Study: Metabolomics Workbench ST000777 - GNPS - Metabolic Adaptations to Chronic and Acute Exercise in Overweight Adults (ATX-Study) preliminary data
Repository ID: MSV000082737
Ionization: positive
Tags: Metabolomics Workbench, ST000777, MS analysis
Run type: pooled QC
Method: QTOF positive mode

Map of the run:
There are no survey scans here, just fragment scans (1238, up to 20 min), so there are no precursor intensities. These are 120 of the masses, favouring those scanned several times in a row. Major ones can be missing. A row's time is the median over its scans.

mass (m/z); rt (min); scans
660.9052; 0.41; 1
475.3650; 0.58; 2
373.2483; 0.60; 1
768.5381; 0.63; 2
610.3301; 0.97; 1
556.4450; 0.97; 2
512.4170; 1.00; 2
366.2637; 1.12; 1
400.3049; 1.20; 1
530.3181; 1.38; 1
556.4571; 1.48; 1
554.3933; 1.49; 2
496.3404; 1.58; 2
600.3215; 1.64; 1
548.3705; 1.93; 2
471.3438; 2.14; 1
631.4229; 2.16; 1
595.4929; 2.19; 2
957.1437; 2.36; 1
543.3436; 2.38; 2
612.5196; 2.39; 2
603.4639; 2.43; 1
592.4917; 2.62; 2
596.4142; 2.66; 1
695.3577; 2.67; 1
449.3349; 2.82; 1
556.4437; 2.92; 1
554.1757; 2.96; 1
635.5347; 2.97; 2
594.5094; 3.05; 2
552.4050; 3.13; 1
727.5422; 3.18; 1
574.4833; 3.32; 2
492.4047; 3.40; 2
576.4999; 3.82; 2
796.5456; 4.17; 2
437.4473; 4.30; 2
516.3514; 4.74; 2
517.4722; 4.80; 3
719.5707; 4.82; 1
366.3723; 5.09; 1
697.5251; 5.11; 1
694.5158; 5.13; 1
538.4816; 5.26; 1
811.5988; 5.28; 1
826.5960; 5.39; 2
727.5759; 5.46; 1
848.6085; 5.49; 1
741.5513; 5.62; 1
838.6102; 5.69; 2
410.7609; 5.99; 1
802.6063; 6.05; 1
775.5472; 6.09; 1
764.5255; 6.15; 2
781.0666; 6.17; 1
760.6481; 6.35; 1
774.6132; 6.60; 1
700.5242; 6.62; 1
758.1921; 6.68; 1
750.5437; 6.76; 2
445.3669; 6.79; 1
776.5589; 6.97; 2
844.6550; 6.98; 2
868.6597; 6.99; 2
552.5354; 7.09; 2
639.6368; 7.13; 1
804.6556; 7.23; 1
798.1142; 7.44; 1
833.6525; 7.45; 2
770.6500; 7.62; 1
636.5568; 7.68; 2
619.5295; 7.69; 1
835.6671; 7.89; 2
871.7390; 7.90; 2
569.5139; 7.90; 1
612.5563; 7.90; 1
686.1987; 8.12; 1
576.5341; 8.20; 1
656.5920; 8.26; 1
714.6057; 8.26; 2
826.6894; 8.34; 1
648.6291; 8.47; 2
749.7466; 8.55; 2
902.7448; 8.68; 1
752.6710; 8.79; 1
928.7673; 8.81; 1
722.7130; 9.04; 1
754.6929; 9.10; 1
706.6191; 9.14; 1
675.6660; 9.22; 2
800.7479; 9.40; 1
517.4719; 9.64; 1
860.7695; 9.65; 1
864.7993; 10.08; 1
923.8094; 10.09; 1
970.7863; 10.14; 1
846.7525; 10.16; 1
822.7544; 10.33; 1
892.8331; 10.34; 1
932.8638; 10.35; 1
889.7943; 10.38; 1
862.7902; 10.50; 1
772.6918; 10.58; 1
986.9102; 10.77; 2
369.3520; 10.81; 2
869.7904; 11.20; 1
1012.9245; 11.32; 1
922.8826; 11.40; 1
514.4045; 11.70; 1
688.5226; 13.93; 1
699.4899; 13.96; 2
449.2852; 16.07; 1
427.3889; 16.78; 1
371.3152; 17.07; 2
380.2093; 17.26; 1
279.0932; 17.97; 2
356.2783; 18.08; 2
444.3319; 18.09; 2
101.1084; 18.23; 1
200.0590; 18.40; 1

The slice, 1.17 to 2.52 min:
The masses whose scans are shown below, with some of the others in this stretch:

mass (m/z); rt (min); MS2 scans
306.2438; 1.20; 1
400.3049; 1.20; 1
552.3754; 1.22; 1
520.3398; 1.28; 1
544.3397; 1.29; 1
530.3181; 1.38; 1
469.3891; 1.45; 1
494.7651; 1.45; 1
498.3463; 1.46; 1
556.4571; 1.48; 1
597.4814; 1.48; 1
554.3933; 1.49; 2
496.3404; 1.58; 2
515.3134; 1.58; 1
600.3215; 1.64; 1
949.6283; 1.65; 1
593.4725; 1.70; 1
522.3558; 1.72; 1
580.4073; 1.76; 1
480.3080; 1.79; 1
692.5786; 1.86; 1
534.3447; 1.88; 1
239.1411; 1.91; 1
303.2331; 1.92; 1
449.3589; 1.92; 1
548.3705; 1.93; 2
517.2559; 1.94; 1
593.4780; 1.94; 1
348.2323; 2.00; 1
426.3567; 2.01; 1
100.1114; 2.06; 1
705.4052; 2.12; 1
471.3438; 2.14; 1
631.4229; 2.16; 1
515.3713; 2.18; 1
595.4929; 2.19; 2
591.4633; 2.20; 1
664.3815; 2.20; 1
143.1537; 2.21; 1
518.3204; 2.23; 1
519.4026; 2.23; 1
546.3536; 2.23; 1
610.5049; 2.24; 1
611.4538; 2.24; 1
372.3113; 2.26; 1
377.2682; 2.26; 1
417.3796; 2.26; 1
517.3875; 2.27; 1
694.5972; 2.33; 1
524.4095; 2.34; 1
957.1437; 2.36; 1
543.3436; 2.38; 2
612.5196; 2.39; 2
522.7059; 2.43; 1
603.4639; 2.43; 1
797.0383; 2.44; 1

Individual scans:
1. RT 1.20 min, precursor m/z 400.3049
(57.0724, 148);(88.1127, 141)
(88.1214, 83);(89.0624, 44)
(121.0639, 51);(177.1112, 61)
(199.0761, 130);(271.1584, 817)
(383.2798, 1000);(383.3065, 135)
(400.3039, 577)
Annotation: Precursor loses NH3 to 383.2798. Low-mass fragments fit 88.1127 C5H14N+. Formula: undetermined. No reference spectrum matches.

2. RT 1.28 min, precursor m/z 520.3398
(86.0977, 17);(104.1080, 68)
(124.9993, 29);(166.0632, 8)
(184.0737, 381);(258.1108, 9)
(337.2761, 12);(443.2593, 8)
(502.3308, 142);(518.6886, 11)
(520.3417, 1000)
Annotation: LPC 18:2, C26H50NO7P, [M+H]+; lysophosphatidylcholine by its class-specific fragments.
Peak formulas, by exact mass:
86.0977 C5H12N+
104.1080 C5H14NO+
124.9993 C2H6O4P+
184.0737 C5H15NO4P+
502.3308 C26H49NO6P+ loss of H2O
520.3417 precursor

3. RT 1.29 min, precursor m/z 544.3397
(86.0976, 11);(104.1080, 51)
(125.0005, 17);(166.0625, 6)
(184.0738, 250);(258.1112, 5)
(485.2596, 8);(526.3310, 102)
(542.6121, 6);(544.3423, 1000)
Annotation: Level 3: LPC 20:4 | C28H50NO7P | [M+H]+.
Peak formulas, by exact mass:
86.0976 C5H12N+
104.1080 C5H14NO+
125.0005 C2H6O4P+
184.0738 C5H15NO4P+
526.3310 C28H49NO6P+ loss of H2O
544.3423 precursor

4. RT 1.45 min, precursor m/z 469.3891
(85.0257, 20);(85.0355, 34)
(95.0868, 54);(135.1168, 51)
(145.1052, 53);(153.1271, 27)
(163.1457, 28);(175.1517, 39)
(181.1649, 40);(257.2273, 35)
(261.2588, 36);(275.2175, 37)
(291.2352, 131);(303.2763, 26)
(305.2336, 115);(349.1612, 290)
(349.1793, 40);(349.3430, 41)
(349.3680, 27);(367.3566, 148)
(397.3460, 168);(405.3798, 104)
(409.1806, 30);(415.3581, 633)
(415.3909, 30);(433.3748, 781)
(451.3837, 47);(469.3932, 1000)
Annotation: Precursor loses 3 H2O to 415.3581. Low-mass fragments fit 135.1168 C10H15+, 95.0868 C7H11+. Formula: undetermined. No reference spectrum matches.

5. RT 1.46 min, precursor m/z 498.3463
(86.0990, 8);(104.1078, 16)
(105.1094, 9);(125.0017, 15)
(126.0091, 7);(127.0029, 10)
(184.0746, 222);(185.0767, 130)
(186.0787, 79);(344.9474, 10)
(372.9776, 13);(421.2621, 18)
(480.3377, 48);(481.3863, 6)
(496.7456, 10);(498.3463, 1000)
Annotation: Composition C24H51NO7P+; not identified further. What was isolated is the M+2 isotope of that ion.

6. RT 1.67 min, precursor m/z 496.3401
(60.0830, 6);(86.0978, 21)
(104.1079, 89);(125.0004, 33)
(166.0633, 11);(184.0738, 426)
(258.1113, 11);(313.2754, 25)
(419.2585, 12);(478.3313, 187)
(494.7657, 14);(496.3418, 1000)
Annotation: LPC 16:0, C24H50NO7P, [M+H]+; lysophosphatidylcholine by its class-specific fragments.
Peak formulas, by exact mass:
86.0978 C5H12N+
104.1079 C5H14NO+
125.0004 C2H6O4P+
184.0738 C5H15NO4P+
313.2754 C19H37O3+
478.3313 C24H49NO6P+ loss of H2O
496.3418 precursor

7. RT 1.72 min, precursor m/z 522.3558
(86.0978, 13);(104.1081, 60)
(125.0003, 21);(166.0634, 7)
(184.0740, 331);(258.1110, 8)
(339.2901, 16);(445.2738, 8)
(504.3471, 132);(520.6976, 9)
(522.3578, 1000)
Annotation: [M+H]+ of LPC 18:1, C26H52NO7P (rule-based lipid annotation).
Peak formulas, by exact mass:
86.0978 C5H12N+
104.1081 C5H14NO+
125.0003 C2H6O4P+
184.0740 C5H15NO4P+
339.2901 C21H39O3+
504.3471 C26H51NO6P+ loss of H2O
522.3578 precursor

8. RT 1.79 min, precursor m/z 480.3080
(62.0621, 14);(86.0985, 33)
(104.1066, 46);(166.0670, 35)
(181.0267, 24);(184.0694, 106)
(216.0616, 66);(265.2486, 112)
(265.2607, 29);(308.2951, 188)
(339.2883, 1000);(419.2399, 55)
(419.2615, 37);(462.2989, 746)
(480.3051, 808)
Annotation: Composition C23H47NO7P+; not identified further. A better scan would help confirm this.

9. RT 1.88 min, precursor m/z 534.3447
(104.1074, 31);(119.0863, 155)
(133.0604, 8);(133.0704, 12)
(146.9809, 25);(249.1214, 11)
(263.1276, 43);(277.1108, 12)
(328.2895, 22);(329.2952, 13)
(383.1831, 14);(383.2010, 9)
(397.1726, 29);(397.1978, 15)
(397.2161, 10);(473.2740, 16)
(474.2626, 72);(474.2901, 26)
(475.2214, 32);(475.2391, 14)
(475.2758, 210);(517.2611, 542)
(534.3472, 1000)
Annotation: Precursor loses C3H9N to 475.2758. Low-mass fragments fit 119.0863 C9H11+, 104.1074 C5H14NO+. Formula: undetermined. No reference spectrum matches.

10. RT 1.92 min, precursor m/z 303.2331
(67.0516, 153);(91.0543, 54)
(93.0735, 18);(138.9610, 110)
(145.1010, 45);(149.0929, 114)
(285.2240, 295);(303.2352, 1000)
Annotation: Ion C20H31O2+, likely [M+H]+ of C20H30O2; structure open.
Chance of each structure for C20H30O2 [M+H]+:
Oxendolone, CCC1CC2C3CCC4=CC(=O)CCC4C3CCC2(C)C1O (0.29)
Mibolerone, CC1CC2=CC(=O)CCC2C2CCC3(C)C(CCC3(C)O)C12 (0.09)
Metenolone, CC1=CC(=O)CC2CCC3C4CCC(O)C4(C)CCC3C12C (0.05)
other (0.57)
Peak formulas, by exact mass:
91.0543 C7H7+
145.1010 C11H13+
285.2240 C20H29O+ loss of H2O
303.2352 precursor

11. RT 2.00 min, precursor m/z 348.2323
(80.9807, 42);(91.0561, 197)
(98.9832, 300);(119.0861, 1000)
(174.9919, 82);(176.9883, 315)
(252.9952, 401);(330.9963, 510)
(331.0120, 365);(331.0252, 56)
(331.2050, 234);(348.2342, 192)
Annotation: Composition C24H30NO+; not identified further. A better scan would help confirm this.

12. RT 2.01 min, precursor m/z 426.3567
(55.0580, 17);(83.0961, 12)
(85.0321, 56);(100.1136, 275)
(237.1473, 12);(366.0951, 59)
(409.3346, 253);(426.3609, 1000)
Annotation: Tentative composition C25H48NO4+.
Peak formulas, by exact mass:
100.1136 C6H14N+
409.3346 C25H45O4+ loss of NH3
426.3609 precursor

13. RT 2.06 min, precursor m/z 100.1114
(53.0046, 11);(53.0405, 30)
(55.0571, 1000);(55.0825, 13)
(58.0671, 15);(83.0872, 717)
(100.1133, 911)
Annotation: Tentative composition C6H14N+. A better scan would help confirm this.

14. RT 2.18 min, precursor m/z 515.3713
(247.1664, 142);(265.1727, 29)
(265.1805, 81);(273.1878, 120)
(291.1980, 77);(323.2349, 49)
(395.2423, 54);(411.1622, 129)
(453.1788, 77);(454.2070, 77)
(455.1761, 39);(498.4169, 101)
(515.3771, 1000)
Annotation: Tentative composition C30H52NaO5+. A better scan would help confirm this.

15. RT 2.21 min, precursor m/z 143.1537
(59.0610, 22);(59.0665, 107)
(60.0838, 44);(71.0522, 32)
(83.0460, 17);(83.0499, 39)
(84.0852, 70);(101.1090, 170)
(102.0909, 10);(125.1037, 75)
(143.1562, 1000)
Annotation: Composition C8H19N2+; not identified further. A better scan would help confirm this.

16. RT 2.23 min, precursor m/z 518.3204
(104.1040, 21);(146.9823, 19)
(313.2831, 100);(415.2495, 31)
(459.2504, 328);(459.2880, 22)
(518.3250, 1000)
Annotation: Ion C24H50NNaO7P+, likely [M+Na]+ of C24H50NO7P; structure open. Likely class: Glycerophospholipids.
Peak formulas, by exact mass:
146.9823 C2H5NaO4P+
459.2504 C21H41NaO7P+ loss of C3H9N
518.3250 precursor

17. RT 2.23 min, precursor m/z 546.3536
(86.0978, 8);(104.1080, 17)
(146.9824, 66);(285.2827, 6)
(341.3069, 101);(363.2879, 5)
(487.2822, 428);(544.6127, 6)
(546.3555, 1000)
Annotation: Likely the lipid LPC 18:0 (C26H54NO7P, [M+Na]+).
Peak formulas, by exact mass:
104.1080 C5H14NO+
146.9824 C2H5NaO4P+
341.3069 C21H41O3+
487.2822 C23H45NaO7P+ loss of C3H9N
546.3555 precursor

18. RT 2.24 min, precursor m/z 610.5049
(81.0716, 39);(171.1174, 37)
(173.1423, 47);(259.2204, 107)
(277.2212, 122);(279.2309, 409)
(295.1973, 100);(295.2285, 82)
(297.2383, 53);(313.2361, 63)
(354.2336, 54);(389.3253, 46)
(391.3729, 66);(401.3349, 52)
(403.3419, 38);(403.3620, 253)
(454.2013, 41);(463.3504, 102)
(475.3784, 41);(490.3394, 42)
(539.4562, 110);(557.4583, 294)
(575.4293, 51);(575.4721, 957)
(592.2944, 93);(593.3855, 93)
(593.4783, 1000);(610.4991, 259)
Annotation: Precursor loses NH3 to 593.4783, H2O + NH3 to 575.4721. Formula: undetermined. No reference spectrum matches.

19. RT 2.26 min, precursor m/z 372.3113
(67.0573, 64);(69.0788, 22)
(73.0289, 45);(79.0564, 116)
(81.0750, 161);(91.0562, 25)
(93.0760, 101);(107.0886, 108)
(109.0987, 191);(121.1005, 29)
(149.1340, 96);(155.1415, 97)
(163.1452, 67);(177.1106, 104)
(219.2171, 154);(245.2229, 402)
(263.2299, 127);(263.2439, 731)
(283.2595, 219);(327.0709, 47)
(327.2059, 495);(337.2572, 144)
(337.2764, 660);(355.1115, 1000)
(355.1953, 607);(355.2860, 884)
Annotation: Tentative composition C21H42NO4+.

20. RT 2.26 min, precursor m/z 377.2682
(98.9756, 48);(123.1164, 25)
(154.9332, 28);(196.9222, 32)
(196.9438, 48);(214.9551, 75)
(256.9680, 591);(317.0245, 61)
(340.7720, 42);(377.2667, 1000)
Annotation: Tentative composition C21H38NaO4+. This ion alone may not settle the call.

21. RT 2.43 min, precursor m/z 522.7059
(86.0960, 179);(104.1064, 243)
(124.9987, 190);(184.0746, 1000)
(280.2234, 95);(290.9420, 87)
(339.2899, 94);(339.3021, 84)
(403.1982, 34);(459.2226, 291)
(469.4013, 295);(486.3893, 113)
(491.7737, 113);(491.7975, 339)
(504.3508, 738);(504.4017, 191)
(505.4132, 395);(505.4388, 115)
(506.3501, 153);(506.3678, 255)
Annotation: Low-mass fragments fit 104.1064 C5H14NO+, 86.0960 C5H12N+. Formula: undetermined. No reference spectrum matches.

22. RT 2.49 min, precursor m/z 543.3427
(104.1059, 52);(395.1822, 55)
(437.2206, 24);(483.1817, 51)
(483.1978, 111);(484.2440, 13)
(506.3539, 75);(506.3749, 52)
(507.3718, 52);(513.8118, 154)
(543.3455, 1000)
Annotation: Tentative composition C27H53NaO7P+. This ion alone may not settle the call.

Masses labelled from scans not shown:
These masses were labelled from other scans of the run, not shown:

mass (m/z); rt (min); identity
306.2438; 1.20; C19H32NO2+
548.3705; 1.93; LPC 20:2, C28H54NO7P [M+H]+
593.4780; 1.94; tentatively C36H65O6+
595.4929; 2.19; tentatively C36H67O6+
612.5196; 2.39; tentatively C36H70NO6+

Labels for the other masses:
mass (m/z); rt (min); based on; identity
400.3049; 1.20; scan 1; unknown
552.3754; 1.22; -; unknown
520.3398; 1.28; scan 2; LPC 18:2, C26H50NO7P [M+H]+
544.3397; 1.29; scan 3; LPC 20:4, C28H50NO7P [M+H]+
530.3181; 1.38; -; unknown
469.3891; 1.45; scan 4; unknown
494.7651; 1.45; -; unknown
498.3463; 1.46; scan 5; perhaps an isotope peak of C24H51NO7P+
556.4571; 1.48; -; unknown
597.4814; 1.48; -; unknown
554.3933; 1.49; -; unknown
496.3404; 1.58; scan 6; LPC 16:0, C24H50NO7P [M+H]+
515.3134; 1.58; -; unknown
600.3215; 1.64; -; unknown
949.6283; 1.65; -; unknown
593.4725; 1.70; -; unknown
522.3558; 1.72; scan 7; LPC 18:1, C26H52NO7P [M+H]+
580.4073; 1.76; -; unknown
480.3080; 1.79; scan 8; probably C23H47NO7P+
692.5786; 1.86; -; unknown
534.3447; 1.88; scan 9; unknown
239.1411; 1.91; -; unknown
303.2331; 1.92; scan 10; probably C20H30O2 [M+H]+
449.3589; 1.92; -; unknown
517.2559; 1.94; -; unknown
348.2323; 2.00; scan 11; probably C24H30NO+
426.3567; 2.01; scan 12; tentatively C25H48NO4+
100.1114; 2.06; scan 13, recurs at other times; tentatively C6H14N+ (perhaps background, or a peak's tail)
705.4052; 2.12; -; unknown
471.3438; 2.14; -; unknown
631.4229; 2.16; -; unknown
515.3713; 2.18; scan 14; tentatively C30H52NaO5+
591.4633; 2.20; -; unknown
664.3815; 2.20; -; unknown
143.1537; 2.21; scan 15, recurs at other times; probably C8H19N2+ (perhaps background, or a peak's tail)
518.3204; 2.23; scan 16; probably C24H50NO7P [M+Na]+
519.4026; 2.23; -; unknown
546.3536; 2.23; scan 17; likely LPC 18:0, C26H54NO7P [M+Na]+
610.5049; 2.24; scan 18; unknown
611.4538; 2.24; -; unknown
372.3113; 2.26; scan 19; tentatively C21H42NO4+
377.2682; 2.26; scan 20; tentatively C21H38NaO4+
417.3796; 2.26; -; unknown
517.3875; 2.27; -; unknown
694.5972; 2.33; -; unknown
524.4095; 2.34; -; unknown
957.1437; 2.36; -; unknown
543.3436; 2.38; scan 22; tentatively C27H53NaO7P+
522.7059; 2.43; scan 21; unknown
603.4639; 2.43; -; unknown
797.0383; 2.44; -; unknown